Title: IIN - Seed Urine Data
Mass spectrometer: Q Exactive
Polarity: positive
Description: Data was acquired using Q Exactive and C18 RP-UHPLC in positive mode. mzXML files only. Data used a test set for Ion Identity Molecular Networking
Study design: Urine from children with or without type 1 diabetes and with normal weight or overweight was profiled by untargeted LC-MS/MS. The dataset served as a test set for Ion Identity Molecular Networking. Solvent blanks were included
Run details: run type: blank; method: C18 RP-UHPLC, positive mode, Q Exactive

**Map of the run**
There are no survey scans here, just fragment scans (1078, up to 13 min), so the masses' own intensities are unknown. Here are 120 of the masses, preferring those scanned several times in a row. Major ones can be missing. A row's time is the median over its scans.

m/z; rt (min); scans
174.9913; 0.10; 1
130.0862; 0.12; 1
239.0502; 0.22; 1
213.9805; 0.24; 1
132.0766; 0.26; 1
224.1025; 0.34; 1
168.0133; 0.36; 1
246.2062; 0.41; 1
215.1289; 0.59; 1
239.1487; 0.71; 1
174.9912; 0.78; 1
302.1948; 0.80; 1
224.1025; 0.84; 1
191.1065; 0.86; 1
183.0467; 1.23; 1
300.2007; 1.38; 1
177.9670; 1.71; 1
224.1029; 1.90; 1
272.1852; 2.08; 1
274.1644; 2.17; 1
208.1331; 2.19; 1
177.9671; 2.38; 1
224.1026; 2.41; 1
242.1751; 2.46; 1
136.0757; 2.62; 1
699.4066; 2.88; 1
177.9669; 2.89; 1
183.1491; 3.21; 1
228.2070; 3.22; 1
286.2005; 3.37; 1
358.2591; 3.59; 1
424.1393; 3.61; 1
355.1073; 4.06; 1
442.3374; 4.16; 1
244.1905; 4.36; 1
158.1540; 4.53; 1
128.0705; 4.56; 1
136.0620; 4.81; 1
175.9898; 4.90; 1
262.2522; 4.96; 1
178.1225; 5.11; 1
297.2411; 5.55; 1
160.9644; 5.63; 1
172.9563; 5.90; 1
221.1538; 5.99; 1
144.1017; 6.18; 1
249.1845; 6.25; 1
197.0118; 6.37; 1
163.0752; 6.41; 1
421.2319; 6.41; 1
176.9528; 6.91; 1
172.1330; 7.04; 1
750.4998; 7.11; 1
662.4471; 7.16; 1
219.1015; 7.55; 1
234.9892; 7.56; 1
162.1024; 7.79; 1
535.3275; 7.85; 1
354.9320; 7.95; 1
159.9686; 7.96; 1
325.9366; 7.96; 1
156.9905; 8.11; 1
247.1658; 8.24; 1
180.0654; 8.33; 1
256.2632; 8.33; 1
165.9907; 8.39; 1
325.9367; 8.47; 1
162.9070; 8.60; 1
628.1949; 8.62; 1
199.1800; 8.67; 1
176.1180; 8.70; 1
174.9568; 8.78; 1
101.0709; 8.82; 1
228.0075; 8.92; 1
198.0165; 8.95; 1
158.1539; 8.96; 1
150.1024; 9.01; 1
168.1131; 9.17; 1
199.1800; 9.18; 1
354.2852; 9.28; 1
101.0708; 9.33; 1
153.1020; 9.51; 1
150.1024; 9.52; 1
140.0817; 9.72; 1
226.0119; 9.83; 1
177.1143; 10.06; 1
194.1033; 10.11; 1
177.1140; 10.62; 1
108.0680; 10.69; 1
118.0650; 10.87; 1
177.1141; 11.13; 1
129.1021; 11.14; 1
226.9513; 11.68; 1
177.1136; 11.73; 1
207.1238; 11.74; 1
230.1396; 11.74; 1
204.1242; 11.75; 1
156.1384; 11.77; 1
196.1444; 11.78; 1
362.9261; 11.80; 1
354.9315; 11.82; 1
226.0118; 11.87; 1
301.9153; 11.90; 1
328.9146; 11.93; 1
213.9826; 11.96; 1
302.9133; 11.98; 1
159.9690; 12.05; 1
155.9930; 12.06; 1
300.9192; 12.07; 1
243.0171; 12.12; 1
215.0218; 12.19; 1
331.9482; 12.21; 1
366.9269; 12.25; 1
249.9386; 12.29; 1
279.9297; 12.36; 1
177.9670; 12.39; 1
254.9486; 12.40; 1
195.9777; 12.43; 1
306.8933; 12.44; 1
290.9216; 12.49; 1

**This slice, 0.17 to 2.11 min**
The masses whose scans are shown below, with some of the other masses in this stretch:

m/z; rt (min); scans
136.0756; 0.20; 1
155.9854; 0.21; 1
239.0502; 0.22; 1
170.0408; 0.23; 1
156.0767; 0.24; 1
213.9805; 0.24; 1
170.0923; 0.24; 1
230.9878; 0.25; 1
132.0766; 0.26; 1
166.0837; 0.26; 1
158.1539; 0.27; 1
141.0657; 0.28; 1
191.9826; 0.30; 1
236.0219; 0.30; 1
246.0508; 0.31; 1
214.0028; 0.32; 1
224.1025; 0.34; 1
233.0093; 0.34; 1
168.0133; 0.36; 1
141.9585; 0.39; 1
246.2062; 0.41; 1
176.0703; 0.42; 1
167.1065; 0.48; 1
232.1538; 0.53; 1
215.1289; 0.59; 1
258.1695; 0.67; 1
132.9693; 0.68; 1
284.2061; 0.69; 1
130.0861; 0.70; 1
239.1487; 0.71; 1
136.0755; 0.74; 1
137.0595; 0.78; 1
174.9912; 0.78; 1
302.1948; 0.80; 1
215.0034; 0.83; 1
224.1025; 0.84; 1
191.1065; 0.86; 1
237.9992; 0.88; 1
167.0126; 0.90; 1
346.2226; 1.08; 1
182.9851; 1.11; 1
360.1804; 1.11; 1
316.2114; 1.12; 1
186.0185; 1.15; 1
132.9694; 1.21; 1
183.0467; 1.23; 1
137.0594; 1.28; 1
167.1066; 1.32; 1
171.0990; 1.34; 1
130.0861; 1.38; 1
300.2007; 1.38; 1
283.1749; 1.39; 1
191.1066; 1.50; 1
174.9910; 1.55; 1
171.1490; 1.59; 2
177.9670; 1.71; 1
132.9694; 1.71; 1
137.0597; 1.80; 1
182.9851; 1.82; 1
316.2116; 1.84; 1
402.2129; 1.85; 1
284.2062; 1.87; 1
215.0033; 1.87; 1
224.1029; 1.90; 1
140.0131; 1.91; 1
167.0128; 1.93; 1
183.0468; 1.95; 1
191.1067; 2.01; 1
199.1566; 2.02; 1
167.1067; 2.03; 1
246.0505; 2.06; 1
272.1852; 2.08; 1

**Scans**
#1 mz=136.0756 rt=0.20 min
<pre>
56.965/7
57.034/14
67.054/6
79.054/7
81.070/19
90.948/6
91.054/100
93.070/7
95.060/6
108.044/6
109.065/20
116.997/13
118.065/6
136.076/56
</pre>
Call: The ion is C8H10NO+. (p = 1.00).
Fragment ions: 57.034 C3H5O+ loss of C5H5N | 67.054 C5H7+ loss of C3H3NO | 79.054 C6H7+ loss of C2H3NO | 81.070 C6H9+ loss of C2HNO | 91.054 C7H7+ loss of CH3NO | 93.070 C7H9+ loss of HNCO | 108.044 C6H6NO+ loss of C2H4 | 109.065 C7H9O+ loss of HCN | 118.065 C8H8N+ loss of H2O | 136.076 C8H10NO+ (precursor)

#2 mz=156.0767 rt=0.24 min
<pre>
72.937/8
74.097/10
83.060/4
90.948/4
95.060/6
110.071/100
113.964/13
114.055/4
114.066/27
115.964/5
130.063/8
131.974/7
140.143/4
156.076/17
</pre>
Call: Likely formula C6H9N3O2 ([M+H]+, ion C6H10N3O2+). (p = 0.94).
Candidates for C6H9N3O2 [M+H]+, with the chance of each: histidine, NC(Cc1c[nH]cn1)C(=O)O, p=34% | Cc1ncc(N)n1CC(=O)O (in silico), p=3% | not listed, p=63%
Fragment ions: 83.060 C4H7N2+ loss of C2H3NO2 | 95.060 C5H7N2+ loss of CH3NO2 | 110.071 C5H8N3+ loss of CH2O2 | 114.055 C5H8NO2+ loss of CH2N2 | 114.066 C4H8N3O+ loss of C2H2O | 156.076 C6H10N3O2+ (precursor)

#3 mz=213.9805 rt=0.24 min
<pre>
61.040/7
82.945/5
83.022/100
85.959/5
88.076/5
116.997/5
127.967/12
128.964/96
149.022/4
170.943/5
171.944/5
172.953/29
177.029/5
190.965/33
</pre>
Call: Reads as inorganic or metal-containing ion. (p = 0.80)

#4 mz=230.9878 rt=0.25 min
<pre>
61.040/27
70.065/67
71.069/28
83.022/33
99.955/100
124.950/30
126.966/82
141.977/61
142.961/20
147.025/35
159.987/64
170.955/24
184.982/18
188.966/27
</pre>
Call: Mass differences fit CH2O2 to 184.982. No confident formula. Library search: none.

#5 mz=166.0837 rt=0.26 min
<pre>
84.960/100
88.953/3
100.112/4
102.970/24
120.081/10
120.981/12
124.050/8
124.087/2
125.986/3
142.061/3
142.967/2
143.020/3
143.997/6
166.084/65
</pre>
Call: The ion is C7H13NNaO2+. This ion alone may not settle the call. Some main peaks are unassigned, so the spectrum may be mixed.

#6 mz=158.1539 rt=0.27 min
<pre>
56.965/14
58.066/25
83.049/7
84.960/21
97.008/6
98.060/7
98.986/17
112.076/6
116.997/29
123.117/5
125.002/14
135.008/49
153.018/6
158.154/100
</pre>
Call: The ion is C9H20NO+. This scan alone may not settle the call.

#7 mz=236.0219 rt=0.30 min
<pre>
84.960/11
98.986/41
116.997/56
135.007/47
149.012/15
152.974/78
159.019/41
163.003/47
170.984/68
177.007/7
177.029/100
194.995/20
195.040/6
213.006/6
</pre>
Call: Probably not a sample metabolite as such: calcium adduct ion, CaC7H8N4O3+. (p = 0.57)

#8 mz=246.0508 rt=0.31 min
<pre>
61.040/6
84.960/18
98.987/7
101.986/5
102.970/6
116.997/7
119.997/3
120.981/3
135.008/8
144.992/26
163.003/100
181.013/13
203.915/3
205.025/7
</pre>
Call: Formula candidates: C11H8N3O4+ 0.19. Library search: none.

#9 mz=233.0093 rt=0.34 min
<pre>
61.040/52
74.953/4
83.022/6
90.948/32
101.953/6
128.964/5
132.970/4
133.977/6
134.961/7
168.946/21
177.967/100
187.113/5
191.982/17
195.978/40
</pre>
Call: Reads as inorganic or metal-containing ion. (p = 0.80)

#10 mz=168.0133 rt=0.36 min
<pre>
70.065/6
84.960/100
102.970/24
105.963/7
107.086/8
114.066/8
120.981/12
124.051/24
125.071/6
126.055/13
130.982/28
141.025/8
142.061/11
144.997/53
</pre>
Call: Reads as inorganic or metal-containing ion. (p = 0.80)

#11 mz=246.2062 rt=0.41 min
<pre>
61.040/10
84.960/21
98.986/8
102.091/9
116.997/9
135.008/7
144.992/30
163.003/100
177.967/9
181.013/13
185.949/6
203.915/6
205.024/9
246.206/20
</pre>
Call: Tentative composition C13H28NO3+. Some main peaks are unassigned, so the spectrum may be mixed.

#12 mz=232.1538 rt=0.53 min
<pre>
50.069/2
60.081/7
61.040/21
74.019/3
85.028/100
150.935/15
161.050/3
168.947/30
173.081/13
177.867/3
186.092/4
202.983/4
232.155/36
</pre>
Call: Fragments are those of a acylcarnitine. Mass fits CAR 4:0, C11H21NO4, as [M+H]+. Branching and the place of the chain on the backbone are not determined.
Fragment ions: 60.081 C3H10N+ | 85.028 C4H5O2+ | 173.081 C8H13O4+ loss of C3H9N | 232.155 C11H22NO4+ (precursor)

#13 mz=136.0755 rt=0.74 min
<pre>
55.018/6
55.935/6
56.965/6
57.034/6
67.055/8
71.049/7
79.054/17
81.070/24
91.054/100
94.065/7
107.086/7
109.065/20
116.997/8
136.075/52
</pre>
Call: The ion is C8H10NO+. (p = 1.00).
Fragment ions: 55.018 C3H3O+ loss of C5H7N | 57.034 C3H5O+ loss of C5H5N | 67.055 C5H7+ loss of C3H3NO | 71.049 C4H7O+ loss of C4H3N | 79.054 C6H7+ loss of C2H3NO | 81.070 C6H9+ loss of C2HNO | 91.054 C7H7+ loss of CH3NO | 94.065 C6H8N+ loss of C2H2O | 109.065 C7H9O+ loss of HCN | 136.075 C8H10NO+ (precursor)

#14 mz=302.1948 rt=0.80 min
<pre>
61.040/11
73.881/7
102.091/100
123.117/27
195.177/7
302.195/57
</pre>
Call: Likely formula C15H27NO5 ([M+H]+, ion C15H28NO5+). This scan alone may not settle the call. (p = 0.80).
Candidates for C15H27NO5 [M+H]+, with the chance of each: CC1(C)CC(OC(=O)CCC(=O)O)CC(C)(C)N1CCO, p=46% | CC1(C)CC(O)CC(C)(C)N1CCOC(=O)CCC(=O)O, p=3% | CCON1C(C)(C)CC(OC(=O)CCC(=O)O)CC1(C)C, p=3% | not listed, p=48%
Fragment ions: 102.091 C5H12NO+ | 123.117 C9H15+ | 302.195 C15H28NO5+ (precursor)

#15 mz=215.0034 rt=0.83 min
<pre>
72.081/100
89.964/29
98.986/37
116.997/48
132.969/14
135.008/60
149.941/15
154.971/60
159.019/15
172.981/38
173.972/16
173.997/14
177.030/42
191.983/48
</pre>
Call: No confident formula. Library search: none.

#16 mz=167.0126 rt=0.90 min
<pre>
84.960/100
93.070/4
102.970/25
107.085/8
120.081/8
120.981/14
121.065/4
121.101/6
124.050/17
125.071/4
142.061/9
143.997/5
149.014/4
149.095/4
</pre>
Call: No confident formula. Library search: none.

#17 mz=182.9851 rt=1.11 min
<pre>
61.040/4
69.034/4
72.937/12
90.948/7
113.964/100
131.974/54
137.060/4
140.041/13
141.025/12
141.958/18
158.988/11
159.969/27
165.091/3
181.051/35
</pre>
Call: Reads as inorganic or metal-containing ion. (p = 0.80)

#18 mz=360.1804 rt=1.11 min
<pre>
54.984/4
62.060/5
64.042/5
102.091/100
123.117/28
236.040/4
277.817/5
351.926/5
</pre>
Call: By mass alone: 123.117 C9H15+, 102.091 C5H12NO+. Formula candidates: C20H26NO5+ 0.67. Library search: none.

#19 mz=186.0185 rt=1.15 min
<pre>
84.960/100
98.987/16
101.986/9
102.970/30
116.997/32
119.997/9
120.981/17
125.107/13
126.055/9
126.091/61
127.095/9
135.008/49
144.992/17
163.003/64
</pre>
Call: No confident formula. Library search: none.

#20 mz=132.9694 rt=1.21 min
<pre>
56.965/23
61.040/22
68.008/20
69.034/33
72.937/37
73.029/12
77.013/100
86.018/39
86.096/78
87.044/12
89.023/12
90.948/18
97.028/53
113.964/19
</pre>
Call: No confident formula. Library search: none.

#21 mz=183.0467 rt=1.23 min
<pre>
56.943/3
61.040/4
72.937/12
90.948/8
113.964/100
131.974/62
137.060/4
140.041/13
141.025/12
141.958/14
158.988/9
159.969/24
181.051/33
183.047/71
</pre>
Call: Probably not a sample metabolite as such: iron adduct ion, FeC8H15O+. (p = 0.73)

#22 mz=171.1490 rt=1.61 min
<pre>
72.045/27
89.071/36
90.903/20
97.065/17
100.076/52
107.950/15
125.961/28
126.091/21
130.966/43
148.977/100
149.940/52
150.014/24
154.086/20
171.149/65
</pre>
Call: Tentative composition C9H19N2O+. This scan alone may not settle the call. Some main peaks are unassigned, so the spectrum may be mixed.

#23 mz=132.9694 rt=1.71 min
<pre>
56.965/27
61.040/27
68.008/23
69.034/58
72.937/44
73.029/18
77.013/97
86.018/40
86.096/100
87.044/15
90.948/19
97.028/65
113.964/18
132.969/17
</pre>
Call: No confident formula. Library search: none.

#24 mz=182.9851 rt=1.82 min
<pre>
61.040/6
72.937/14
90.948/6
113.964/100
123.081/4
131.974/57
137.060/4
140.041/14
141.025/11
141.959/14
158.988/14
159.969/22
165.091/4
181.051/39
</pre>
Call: Reads as inorganic or metal-containing ion. (p = 0.80)

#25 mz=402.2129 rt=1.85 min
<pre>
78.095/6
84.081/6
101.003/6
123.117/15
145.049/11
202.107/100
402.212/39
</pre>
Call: Likely formula C19H31NO8 ([M+H]+, ion C19H32NO8+). (p = 0.96). Class: Carboxylic acids and derivatives.
Candidates for C19H31NO8 [M+H]+, with the chance of each: CC1(C)CC(OC(=O)CCC(=O)O)CC(C)(C)N1CCOC(=O)CCC(=O)O (in silico), p=22% | not listed, p=78%
Fragment ions: 84.081 C5H10N+ | 123.117 C9H15+ | 145.049 C6H9O4+ | 202.107 C9H16NO4+ | 402.212 C19H32NO8+ (precursor)

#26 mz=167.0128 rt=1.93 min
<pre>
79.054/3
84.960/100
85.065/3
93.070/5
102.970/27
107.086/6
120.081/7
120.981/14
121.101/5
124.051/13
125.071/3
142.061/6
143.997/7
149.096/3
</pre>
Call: No confident formula. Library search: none.

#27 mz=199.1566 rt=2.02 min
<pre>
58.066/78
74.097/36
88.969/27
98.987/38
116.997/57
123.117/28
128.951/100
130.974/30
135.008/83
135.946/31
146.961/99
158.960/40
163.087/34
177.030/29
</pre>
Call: By mass alone: 123.117 C9H15+, 74.097 C4H12N+, 58.066 C3H8N+. No confident formula. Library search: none.

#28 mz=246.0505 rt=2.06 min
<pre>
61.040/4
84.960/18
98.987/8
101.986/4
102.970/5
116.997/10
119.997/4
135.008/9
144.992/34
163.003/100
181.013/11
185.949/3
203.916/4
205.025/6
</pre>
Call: Formula candidates: C7H14NNaO5P+ 0.10. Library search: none.

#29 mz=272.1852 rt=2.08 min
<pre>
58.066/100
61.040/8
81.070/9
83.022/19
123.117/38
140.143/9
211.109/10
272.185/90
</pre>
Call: Likely formula C14H25NO4 ([M+H]+, ion C14H26NO4+). (p = 0.95). Class: Fatty Acyls.
Candidates for C14H25NO4 [M+H]+, with the chance of each: COC(=O)CCC(=O)OC1CC(C)(C)NC(C)(C)C1, p=25% | CC1(C)CC(OC(=O)CCCC(=O)O)CC(C)(C)N1, p=23% | CC(CC(=O)OC1CC(C)(C)NC(C)(C)C1)C(=O)O, p=4% | not listed, p=48%
Fragment ions: 58.066 C3H8N+ | 81.070 C6H9+ | 123.117 C9H15+ | 140.143 C9H18N+ | 272.185 C14H26NO4+ (precursor)

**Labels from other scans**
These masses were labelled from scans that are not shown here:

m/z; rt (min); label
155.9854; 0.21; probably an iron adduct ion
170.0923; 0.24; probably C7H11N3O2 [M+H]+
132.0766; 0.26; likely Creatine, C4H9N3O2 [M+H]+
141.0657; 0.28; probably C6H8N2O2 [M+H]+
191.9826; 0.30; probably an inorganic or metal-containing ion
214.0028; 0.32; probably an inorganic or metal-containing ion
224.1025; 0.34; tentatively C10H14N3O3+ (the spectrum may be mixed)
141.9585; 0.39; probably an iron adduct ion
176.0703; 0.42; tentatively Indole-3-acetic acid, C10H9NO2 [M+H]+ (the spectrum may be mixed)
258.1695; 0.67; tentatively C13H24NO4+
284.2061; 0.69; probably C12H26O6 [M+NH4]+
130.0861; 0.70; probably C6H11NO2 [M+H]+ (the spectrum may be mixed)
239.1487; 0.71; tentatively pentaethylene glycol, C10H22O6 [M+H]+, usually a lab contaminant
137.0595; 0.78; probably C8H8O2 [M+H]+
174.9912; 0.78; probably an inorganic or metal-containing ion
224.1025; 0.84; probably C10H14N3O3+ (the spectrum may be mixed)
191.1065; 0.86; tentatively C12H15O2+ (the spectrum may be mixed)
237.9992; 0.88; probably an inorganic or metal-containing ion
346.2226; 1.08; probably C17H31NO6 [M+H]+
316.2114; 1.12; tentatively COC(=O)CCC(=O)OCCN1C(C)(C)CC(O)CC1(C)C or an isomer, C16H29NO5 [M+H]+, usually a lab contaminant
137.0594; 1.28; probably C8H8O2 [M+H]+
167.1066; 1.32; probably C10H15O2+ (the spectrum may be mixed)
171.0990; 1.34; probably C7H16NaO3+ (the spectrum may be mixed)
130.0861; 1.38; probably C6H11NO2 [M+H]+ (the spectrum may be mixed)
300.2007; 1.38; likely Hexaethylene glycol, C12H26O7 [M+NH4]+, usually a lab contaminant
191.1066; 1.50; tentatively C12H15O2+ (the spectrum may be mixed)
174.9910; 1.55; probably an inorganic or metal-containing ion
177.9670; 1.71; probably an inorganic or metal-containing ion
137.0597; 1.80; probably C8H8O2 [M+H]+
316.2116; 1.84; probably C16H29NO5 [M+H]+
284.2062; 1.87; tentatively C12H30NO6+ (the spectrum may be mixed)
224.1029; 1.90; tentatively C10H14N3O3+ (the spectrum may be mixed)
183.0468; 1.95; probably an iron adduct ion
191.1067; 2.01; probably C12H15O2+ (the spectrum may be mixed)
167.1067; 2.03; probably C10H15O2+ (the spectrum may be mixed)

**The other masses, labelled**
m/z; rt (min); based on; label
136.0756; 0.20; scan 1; C8H10NO+
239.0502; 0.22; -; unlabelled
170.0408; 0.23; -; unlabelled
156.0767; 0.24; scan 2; probably C6H9N3O2 [M+H]+
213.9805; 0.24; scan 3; probably an inorganic or metal-containing ion
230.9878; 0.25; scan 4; unlabelled
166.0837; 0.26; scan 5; probably C7H13NNaO2+ (the spectrum may be mixed)
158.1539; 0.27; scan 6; probably C9H20NO+
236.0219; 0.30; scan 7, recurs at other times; probably a calcium adduct ion (perhaps background, or a peak's tail)
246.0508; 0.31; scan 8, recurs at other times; unlabelled (perhaps background, or a peak's tail)
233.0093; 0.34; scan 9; probably an inorganic or metal-containing ion
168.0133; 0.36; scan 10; probably an inorganic or metal-containing ion
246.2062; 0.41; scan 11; tentatively C13H28NO3+ (the spectrum may be mixed)
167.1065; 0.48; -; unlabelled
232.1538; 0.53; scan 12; CAR 4:0, C11H21NO4 [M+H]+
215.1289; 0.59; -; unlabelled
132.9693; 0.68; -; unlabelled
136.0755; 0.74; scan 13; C8H10NO+
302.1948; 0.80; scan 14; probably C15H27NO5 [M+H]+
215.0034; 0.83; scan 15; unlabelled
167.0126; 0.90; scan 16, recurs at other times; unlabelled (perhaps background, or a peak's tail)
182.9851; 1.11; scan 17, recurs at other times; probably an inorganic or metal-containing ion (perhaps background, or a peak's tail)
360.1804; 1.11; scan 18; unlabelled
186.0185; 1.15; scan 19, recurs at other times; unlabelled (perhaps background, or a peak's tail)
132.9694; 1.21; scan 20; unlabelled
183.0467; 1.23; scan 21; probably an iron adduct ion
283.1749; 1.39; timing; probably [M+H]+ of the molecule that gives 300.2007 (likely Hexaethylene glycol), usually a lab contaminant
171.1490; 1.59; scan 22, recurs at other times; tentatively C9H19N2O+ (the spectrum may be mixed) (perhaps background, or a peak's tail)
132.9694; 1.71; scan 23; unlabelled
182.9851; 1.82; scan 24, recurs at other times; probably an inorganic or metal-containing ion (perhaps background, or a peak's tail)
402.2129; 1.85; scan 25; probably C19H31NO8 [M+H]+
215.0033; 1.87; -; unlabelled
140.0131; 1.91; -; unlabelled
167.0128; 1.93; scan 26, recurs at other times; unlabelled (perhaps background, or a peak's tail)
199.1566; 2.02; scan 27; unlabelled
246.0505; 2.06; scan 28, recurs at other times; unlabelled (perhaps background, or a peak's tail)
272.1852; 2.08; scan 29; probably C14H25NO4 [M+H]+

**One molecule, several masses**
- At 1.38 min, 2 masses probably come from one molecule, likely Hexaethylene glycol (C12H26O7), usually a lab contaminant: 300.2007 [M+NH4]+ and 283.1749 [M+H]+.